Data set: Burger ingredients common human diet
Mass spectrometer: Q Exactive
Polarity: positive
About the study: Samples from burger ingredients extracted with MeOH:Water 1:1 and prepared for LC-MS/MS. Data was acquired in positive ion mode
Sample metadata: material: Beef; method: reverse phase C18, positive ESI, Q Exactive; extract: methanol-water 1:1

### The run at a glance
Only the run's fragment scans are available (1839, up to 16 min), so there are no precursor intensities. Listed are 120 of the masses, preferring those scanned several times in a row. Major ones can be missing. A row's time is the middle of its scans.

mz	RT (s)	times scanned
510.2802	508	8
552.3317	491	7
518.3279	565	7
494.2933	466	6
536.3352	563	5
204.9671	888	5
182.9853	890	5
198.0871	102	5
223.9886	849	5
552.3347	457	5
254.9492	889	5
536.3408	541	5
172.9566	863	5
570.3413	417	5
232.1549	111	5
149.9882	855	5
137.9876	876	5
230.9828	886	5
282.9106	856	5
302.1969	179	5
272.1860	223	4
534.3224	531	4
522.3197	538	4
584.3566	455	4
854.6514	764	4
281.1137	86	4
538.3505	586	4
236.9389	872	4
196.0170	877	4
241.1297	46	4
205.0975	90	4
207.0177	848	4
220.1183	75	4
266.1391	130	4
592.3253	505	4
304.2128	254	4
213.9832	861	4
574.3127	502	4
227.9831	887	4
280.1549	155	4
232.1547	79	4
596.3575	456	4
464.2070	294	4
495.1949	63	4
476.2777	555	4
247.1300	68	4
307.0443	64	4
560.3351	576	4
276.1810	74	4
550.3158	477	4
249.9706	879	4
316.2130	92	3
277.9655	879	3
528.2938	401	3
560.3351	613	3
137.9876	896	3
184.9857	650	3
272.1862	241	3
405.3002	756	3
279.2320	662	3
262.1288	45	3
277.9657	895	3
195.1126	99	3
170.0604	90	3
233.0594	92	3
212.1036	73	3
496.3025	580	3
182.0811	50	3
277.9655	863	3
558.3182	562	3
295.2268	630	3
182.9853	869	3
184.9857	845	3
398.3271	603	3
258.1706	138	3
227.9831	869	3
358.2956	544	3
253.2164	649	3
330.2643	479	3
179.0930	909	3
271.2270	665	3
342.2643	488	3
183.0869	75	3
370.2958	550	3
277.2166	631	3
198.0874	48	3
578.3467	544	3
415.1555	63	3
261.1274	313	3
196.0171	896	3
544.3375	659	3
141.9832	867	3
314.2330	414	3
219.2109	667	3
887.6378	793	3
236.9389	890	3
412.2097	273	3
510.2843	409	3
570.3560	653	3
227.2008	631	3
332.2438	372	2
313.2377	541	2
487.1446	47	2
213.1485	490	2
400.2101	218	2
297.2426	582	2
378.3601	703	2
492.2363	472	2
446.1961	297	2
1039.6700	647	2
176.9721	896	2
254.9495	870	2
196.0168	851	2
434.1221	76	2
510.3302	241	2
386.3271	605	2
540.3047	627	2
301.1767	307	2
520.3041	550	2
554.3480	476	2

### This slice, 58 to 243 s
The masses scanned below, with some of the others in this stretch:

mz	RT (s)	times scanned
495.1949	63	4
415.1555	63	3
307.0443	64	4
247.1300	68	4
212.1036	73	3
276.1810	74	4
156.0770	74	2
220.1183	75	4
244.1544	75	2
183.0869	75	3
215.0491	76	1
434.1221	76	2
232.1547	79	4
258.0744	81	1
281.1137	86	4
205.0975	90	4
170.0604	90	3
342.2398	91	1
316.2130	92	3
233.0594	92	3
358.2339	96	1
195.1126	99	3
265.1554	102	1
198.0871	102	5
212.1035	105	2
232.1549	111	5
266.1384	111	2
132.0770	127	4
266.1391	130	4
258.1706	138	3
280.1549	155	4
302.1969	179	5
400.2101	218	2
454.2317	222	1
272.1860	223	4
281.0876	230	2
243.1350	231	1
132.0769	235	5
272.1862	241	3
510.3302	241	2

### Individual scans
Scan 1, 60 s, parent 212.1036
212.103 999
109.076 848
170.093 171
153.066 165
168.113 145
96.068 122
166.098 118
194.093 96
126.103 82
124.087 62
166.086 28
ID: [M+H]+ of C9H13N3O3; probably N-Acetyl-3-methylhistidine, CC(=O)NC(Cc1cncn1C)C(=O)O or a near isomer. (p = 0.71). Likely class: Carboxylic acids and derivatives.
Assigned peaks: 109.076 = C6H9N2+; 124.087 = C6H10N3+ (loss of C3H4O3); 126.103 = C6H12N3+ (loss of C3H2O3); 153.066 = C7H9N2O2+ (loss of C2H5NO); 166.098 = C8H12N3O+ (loss of CH2O2); 168.113 = C8H14N3O+ (loss of CO2); 170.093 = C7H12N3O2+ (loss of C2H2O); 194.093 = C9H12N3O2+ (loss of H2O); 212.103 = precursor
Structure candidates for C9H13N3O3 [M+H]+, most likely first: 0.49 N-Acetyl-3-methylhistidine, CC(=O)NC(Cc1cncn1C)C(=O)O; 0.07 N-Acetyl-1-methyl-histidine, CC(=O)NC(Cc1cn(C)cn1)C(=O)O; 0.44 not listed

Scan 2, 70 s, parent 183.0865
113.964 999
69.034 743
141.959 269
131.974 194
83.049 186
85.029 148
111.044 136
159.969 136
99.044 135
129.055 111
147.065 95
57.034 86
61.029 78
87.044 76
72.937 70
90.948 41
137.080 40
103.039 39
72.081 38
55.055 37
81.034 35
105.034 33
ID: The ion is C6H15O6+. Some main peaks are unassigned, so the spectrum may be mixed.

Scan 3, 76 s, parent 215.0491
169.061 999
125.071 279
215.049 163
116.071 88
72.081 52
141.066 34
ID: Tentative composition C8H11N2O3S+. (p = 0.80).
Assigned peaks: 116.071 = C5H10NO2+ (loss of C3HNOS); 125.071 = C6H9N2O+ (loss of C2H2O2S); 169.061 = C7H9N2O3+ (loss of CH2S); 215.049 = precursor

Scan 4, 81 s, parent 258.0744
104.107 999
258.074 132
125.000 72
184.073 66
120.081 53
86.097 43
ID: Likely pantothenic acid, CC(C)(CO)C(O)C(=O)NCCC(=O)O (C9H17NO5, [M+K]+). Another ion of the same compound would help confirm this. (p = 0.76).
Assigned peaks: 86.097 = C5H12N+; 104.107 = C5H14NO+; 120.081 = C8H10N+; 125.000 = C4H6KO2+; 258.074 = precursor

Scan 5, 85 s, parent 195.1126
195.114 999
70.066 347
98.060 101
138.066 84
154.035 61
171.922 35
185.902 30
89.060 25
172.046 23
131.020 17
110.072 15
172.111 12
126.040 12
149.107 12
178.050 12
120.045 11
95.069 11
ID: Tentatively O=C1C2CCCN2C(=O)C2CCCN12 or a related isomer (C10H14N2O2, [M+H]+). (p = 0.56). Likely class: Carboxylic acids and derivatives.
Assigned peaks: 70.066 = C4H8N+; 98.060 = C5H8NO+ (loss of C5H7NO); 195.114 = precursor

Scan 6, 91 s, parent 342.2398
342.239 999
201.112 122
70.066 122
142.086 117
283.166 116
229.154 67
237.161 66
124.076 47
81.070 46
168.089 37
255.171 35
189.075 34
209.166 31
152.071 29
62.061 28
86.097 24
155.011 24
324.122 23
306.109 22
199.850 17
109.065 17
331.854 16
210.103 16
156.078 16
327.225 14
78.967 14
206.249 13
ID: C17H32N3O4+; most likely C17H31N3O4 as [M+H]+. No structure assigned. (p = 0.77).
Assigned peaks: 62.061 = C2H8NO+; 70.066 = C4H8N+; 81.070 = C6H9+; 86.097 = C5H12N+; 109.065 = C7H9O+; 124.076 = C7H10NO+; 142.086 = C7H12NO2+; 152.071 = C8H10NO2+; 168.089 = C8H12N2O2+•; 201.112 = C10H17O4+; 209.166 = C12H21N2O+; 229.154 = C11H21N2O3+; 237.161 = C13H21N2O2+; 255.171 = C13H23N2O3+ (loss of C4H9NO); 283.166 = C14H23N2O4+ (loss of C3H9N); 342.239 = precursor

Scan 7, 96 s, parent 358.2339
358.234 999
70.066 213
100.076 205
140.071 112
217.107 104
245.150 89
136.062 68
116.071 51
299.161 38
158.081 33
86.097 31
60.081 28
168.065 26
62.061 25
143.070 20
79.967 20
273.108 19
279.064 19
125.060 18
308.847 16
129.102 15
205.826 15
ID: Tentative composition C17H32N3O5+. (p = 0.76).
Assigned peaks: 60.081 = C3H10N+; 62.061 = C2H8NO+; 70.066 = C4H8N+; 86.097 = C5H12N+; 100.076 = C5H10NO+; 116.071 = C5H10NO2+; 125.060 = C7H9O2+; 129.102 = C6H13N2O+; 140.071 = C7H10NO2+; 143.070 = C7H11O3+; 158.081 = C7H12NO3+; 168.065 = C8H10NO3+; 217.107 = C10H17O5+; 245.150 = C11H21N2O4+; 299.161 = C14H23N2O5+ (loss of C3H9N); 358.234 = precursor

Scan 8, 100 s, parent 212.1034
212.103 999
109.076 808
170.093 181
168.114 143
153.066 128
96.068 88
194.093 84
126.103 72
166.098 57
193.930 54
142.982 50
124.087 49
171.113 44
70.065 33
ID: Tentatively N-Acetyl-3-methylhistidine, CC(=O)NC(Cc1cncn1C)C(=O)O or a related isomer (C9H13N3O3, [M+H]+). (p = 0.70).
Assigned peaks: 70.065 = C4H8N+; 109.076 = C6H9N2+; 124.087 = C6H10N3+ (loss of C3H4O3); 126.103 = C6H12N3+ (loss of C3H2O3); 153.066 = C7H9N2O2+ (loss of C2H5NO); 166.098 = C8H12N3O+ (loss of CH2O2); 168.114 = C8H14N3O+ (loss of CO2); 170.093 = C7H12N3O2+ (loss of C2H2O); 194.093 = C9H12N3O2+ (loss of H2O); 212.103 = precursor
Structure candidates for C9H13N3O3 [M+H]+, most likely first: 0.48 N-Acetyl-3-methylhistidine, CC(=O)NC(Cc1cncn1C)C(=O)O; 0.07 N-Acetyl-1-methyl-histidine, CC(=O)NC(Cc1cn(C)cn1)C(=O)O; 0.45 not listed

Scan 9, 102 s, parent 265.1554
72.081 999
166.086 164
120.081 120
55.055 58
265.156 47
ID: [M+H]+ of C14H20N2O3; probably Valylphenylalanine, CC(C)C(N)C(=O)NC(Cc1ccccc1)C(=O)O or a near isomer. (p = 0.77). Likely class: Carboxylic acids and derivatives.
Assigned peaks: 55.055 = C4H7+; 72.081 = C4H10N+; 120.081 = C8H10N+; 166.086 = C9H12NO2+ (loss of C5H9NO); 265.156 = precursor

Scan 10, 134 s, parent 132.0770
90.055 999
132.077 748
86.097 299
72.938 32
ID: Likely Creatine, CN(CC(=O)O)C(=N)N (C4H9N3O2, [M+H]+). (p = 0.88). Likely class: Carboxylic acids and derivatives.
Assigned peaks: 90.055 = C3H8NO2+ (loss of CH2N2); 132.077 = precursor
Structure candidates for C4H9N3O2 [M+H]+, most likely first: 0.88 Creatine, CN(CC(=O)O)C(=N)N; 0.12 not listed

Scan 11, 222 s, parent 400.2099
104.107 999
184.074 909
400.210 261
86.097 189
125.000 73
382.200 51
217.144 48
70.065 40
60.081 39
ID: Tentatively the lipid LPC 8:0;O (C16H34NO8P, [M+H]+). (p = 0.62).
Assigned peaks: 70.065 = C4H8N+; 86.097 = C5H12N+; 104.107 = C5H14NO+; 125.000 = C2H6O4P+; 184.074 = C5H15NO4P+; 217.144 = C11H21O4+; 382.200 = C16H33NO7P+ (loss of H2O); 400.210 = precursor

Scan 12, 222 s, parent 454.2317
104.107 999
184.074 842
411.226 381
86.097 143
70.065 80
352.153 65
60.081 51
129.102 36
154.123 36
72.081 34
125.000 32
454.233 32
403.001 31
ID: Losses from the precursor: HNCO to 411.226. Small ions: 104.107 C5H14NO+, 86.097 C5H12N+, 70.065 C4H8N+, 60.081 C3H10N+. Often a marker: 104.107 (choline); isomers are possible. Formula candidates: C23H33N3NaO5+, score 0.14. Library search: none.

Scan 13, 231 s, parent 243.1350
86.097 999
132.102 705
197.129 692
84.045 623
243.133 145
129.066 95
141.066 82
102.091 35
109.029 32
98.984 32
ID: C11H19N2O4+; most likely C11H18N2O4 as [M+H]+. No structure assigned. (p = 0.82). Likely class: Carboxylic acids and derivatives.
Assigned peaks: 84.045 = C4H6NO+; 86.097 = C5H12N+; 129.066 = C5H9N2O2+; 132.102 = C6H14NO2+; 141.066 = C6H9N2O2+; 197.129 = C10H17N2O2+ (loss of CH2O2); 243.133 = precursor
Structure candidates for C11H18N2O4 [M+H]+, most likely first: 0.05 3-(5-butan-2-yl-3,6-dioxopiperazin-2-yl)propanoic acid, CCC(C)C1NC(=O)C(CCC(=O)O)NC1=O; 0.05 PyroglutamylIsoleucine, CCC(C)C(NC(=O)C1CCC(=O)N1)C(=O)O; 0.05 Pyroglutamylleucine, CC(C)CC(NC(=O)C1CCC(=O)N1)C(=O)O; 0.85 not listed

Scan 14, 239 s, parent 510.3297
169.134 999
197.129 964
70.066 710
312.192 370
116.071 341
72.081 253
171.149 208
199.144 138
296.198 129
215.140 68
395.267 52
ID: [M+H]+ of C25H43N5O6; probably CC(C)C(N)C(=O)NC(C(=O)N1CCCC1C(=O)NC(C(=O)N1CCCC1C(=O)O)C(C)C)C(C)C or a near isomer. (p = 0.73). Likely class: Polypeptides.
Assigned peaks: 70.066 = C4H8N+; 72.081 = C4H10N+; 116.071 = C5H10NO2+; 169.134 = C9H17N2O+; 171.149 = C9H19N2O+; 197.129 = C10H17N2O2+; 199.144 = C10H19N2O2+; 215.140 = C10H19N2O3+; 296.198 = C15H26N3O3+; 312.192 = C15H26N3O4+

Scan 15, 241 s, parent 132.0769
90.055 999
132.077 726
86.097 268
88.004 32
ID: Likely Creatine, CN(CC(=O)O)C(=N)N (C4H9N3O2, [M+H]+). (p = 0.88). Likely class: Carboxylic acids and derivatives.
Assigned peaks: 90.055 = C3H8NO2+ (loss of CH2N2); 132.077 = precursor
Structure candidates for C4H9N3O2 [M+H]+, most likely first: 0.88 Creatine, CN(CC(=O)O)C(=N)N; 0.12 not listed

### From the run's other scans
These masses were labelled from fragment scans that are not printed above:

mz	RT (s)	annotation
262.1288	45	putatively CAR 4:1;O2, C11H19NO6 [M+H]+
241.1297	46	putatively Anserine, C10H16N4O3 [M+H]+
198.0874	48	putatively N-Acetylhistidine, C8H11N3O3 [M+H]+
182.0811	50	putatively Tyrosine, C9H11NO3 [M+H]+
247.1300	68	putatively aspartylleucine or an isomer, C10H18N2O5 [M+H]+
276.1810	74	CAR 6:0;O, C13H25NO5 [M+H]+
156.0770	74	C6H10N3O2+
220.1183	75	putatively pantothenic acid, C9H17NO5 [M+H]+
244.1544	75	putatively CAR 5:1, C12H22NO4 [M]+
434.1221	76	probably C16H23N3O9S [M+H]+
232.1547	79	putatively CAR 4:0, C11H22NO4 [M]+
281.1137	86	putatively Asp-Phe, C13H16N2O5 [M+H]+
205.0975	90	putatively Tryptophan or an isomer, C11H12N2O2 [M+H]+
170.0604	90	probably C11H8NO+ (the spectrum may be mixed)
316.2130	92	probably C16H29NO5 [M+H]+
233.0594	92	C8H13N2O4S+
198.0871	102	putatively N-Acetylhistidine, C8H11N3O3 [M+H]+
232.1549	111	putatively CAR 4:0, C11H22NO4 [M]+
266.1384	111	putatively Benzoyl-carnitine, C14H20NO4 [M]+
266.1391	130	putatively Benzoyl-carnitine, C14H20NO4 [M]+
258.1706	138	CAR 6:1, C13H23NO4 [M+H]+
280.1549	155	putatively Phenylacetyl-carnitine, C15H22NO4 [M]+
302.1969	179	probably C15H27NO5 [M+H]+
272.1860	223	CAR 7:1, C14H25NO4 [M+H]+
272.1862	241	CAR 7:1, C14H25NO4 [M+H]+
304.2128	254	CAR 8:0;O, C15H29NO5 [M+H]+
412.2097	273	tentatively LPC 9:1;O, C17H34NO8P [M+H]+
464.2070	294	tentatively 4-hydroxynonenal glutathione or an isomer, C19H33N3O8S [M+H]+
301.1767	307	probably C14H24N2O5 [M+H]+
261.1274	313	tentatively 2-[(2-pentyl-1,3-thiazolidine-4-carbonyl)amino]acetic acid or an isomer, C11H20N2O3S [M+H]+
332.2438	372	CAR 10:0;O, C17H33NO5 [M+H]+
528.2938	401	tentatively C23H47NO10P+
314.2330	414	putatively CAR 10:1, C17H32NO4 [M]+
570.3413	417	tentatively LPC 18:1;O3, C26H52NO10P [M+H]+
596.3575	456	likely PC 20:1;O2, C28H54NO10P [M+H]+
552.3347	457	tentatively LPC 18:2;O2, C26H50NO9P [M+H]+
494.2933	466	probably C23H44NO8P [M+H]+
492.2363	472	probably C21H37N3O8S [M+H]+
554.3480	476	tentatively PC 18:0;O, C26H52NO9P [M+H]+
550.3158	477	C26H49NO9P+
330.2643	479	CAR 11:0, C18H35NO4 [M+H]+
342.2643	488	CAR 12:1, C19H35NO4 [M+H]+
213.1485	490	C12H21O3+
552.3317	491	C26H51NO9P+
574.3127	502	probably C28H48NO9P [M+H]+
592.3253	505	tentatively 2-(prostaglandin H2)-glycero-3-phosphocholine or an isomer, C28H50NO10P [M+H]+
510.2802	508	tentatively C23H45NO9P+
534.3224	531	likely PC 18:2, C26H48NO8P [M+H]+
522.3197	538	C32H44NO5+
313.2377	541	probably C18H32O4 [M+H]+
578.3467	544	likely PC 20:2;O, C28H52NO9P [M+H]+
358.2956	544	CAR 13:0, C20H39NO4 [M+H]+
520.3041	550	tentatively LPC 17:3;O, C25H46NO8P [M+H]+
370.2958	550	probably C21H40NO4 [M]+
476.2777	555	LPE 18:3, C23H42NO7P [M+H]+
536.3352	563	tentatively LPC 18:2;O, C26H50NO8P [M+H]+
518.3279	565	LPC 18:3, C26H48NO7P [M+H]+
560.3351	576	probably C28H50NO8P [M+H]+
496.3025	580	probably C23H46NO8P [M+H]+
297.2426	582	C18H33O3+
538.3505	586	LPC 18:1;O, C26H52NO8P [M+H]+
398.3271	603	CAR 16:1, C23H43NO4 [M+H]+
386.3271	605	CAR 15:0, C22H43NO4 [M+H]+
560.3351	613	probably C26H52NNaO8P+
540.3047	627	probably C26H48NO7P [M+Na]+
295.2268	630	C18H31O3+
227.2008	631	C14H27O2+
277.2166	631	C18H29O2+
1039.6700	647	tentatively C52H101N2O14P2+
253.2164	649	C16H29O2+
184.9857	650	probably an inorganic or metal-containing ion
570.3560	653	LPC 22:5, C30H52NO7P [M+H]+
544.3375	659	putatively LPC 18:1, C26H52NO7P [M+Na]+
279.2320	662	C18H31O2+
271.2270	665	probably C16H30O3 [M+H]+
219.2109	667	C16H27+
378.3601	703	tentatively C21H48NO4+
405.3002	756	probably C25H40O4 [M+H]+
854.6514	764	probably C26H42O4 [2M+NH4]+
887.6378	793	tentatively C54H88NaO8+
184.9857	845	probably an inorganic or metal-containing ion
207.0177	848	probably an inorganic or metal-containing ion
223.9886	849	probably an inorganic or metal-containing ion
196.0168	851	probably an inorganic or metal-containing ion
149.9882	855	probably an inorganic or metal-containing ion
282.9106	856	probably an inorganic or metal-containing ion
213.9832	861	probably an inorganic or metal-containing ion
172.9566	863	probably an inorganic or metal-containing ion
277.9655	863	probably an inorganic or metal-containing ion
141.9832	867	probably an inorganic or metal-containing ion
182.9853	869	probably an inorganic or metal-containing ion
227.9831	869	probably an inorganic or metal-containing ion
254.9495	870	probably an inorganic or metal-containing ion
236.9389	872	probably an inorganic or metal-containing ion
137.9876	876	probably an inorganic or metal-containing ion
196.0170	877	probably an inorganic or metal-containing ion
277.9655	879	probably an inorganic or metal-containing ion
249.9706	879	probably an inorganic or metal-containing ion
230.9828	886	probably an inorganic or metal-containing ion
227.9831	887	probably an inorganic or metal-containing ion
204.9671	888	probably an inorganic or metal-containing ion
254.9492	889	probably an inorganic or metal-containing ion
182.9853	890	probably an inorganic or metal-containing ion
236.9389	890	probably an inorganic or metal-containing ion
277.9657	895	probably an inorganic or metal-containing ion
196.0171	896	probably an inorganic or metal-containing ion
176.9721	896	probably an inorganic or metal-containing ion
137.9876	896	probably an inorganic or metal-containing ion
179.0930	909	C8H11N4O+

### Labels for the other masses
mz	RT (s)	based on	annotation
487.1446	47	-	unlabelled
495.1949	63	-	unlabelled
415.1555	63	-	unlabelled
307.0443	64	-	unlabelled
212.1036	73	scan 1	likely N-Acetyl-3-methylhistidine or an isomer, C9H13N3O3 [M+H]+
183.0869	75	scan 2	probably C6H15O6+ (the spectrum may be mixed)
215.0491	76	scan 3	tentatively C8H11N2O3S+
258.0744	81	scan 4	likely pantothenic acid, C9H17NO5 [M+K]+
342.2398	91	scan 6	probably C17H31N3O4 [M+H]+
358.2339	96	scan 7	tentatively C17H32N3O5+
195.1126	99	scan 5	tentatively O=C1C2CCCN2C(=O)C2CCCN12 or an isomer, C10H14N2O2 [M+H]+
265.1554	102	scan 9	likely Valylphenylalanine or an isomer, C14H20N2O3 [M+H]+
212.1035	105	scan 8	tentatively N-Acetyl-3-methylhistidine or an isomer, C9H13N3O3 [M+H]+
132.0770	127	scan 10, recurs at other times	likely Creatine, C4H9N3O2 [M+H]+ (perhaps background, or a peak's tail)
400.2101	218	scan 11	tentatively LPC 8:0;O, C16H34NO8P [M+H]+
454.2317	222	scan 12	unlabelled
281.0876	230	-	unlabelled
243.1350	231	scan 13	probably C11H18N2O4 [M+H]+
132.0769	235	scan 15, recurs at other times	likely Creatine, C4H9N3O2 [M+H]+ (perhaps background, or a peak's tail)
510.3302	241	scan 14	likely CC(C)C(N)C(=O)NC(C(=O)N1CCCC1C(=O)NC(C(=O)N1CCCC1C(=O)O)C(C)C)C(C)C or an isomer, C25H43N5O6 [M+H]+
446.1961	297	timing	probably [M+H-H2O]+ of the molecule that gives 464.2070 (tentatively 4-hydroxynonenal glutathione or an isomer)
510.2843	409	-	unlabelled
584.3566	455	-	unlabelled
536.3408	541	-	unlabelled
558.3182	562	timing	probably [M+Na]+ of the molecule that gives 536.3352 (tentatively LPC 18:2;O)

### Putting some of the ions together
- At 294 s, 2 masses probably come from one molecule, tentatively 4-hydroxynonenal glutathione or an isomer (C19H33N3O8S): 464.2070 [M+H]+ and 446.1961 [M+H-H2O]+.
- At 563 s, 2 masses probably come from one molecule, tentatively LPC 18:2;O (C26H50NO8P): 536.3352 [M+H]+ and 558.3182 [M+Na]+.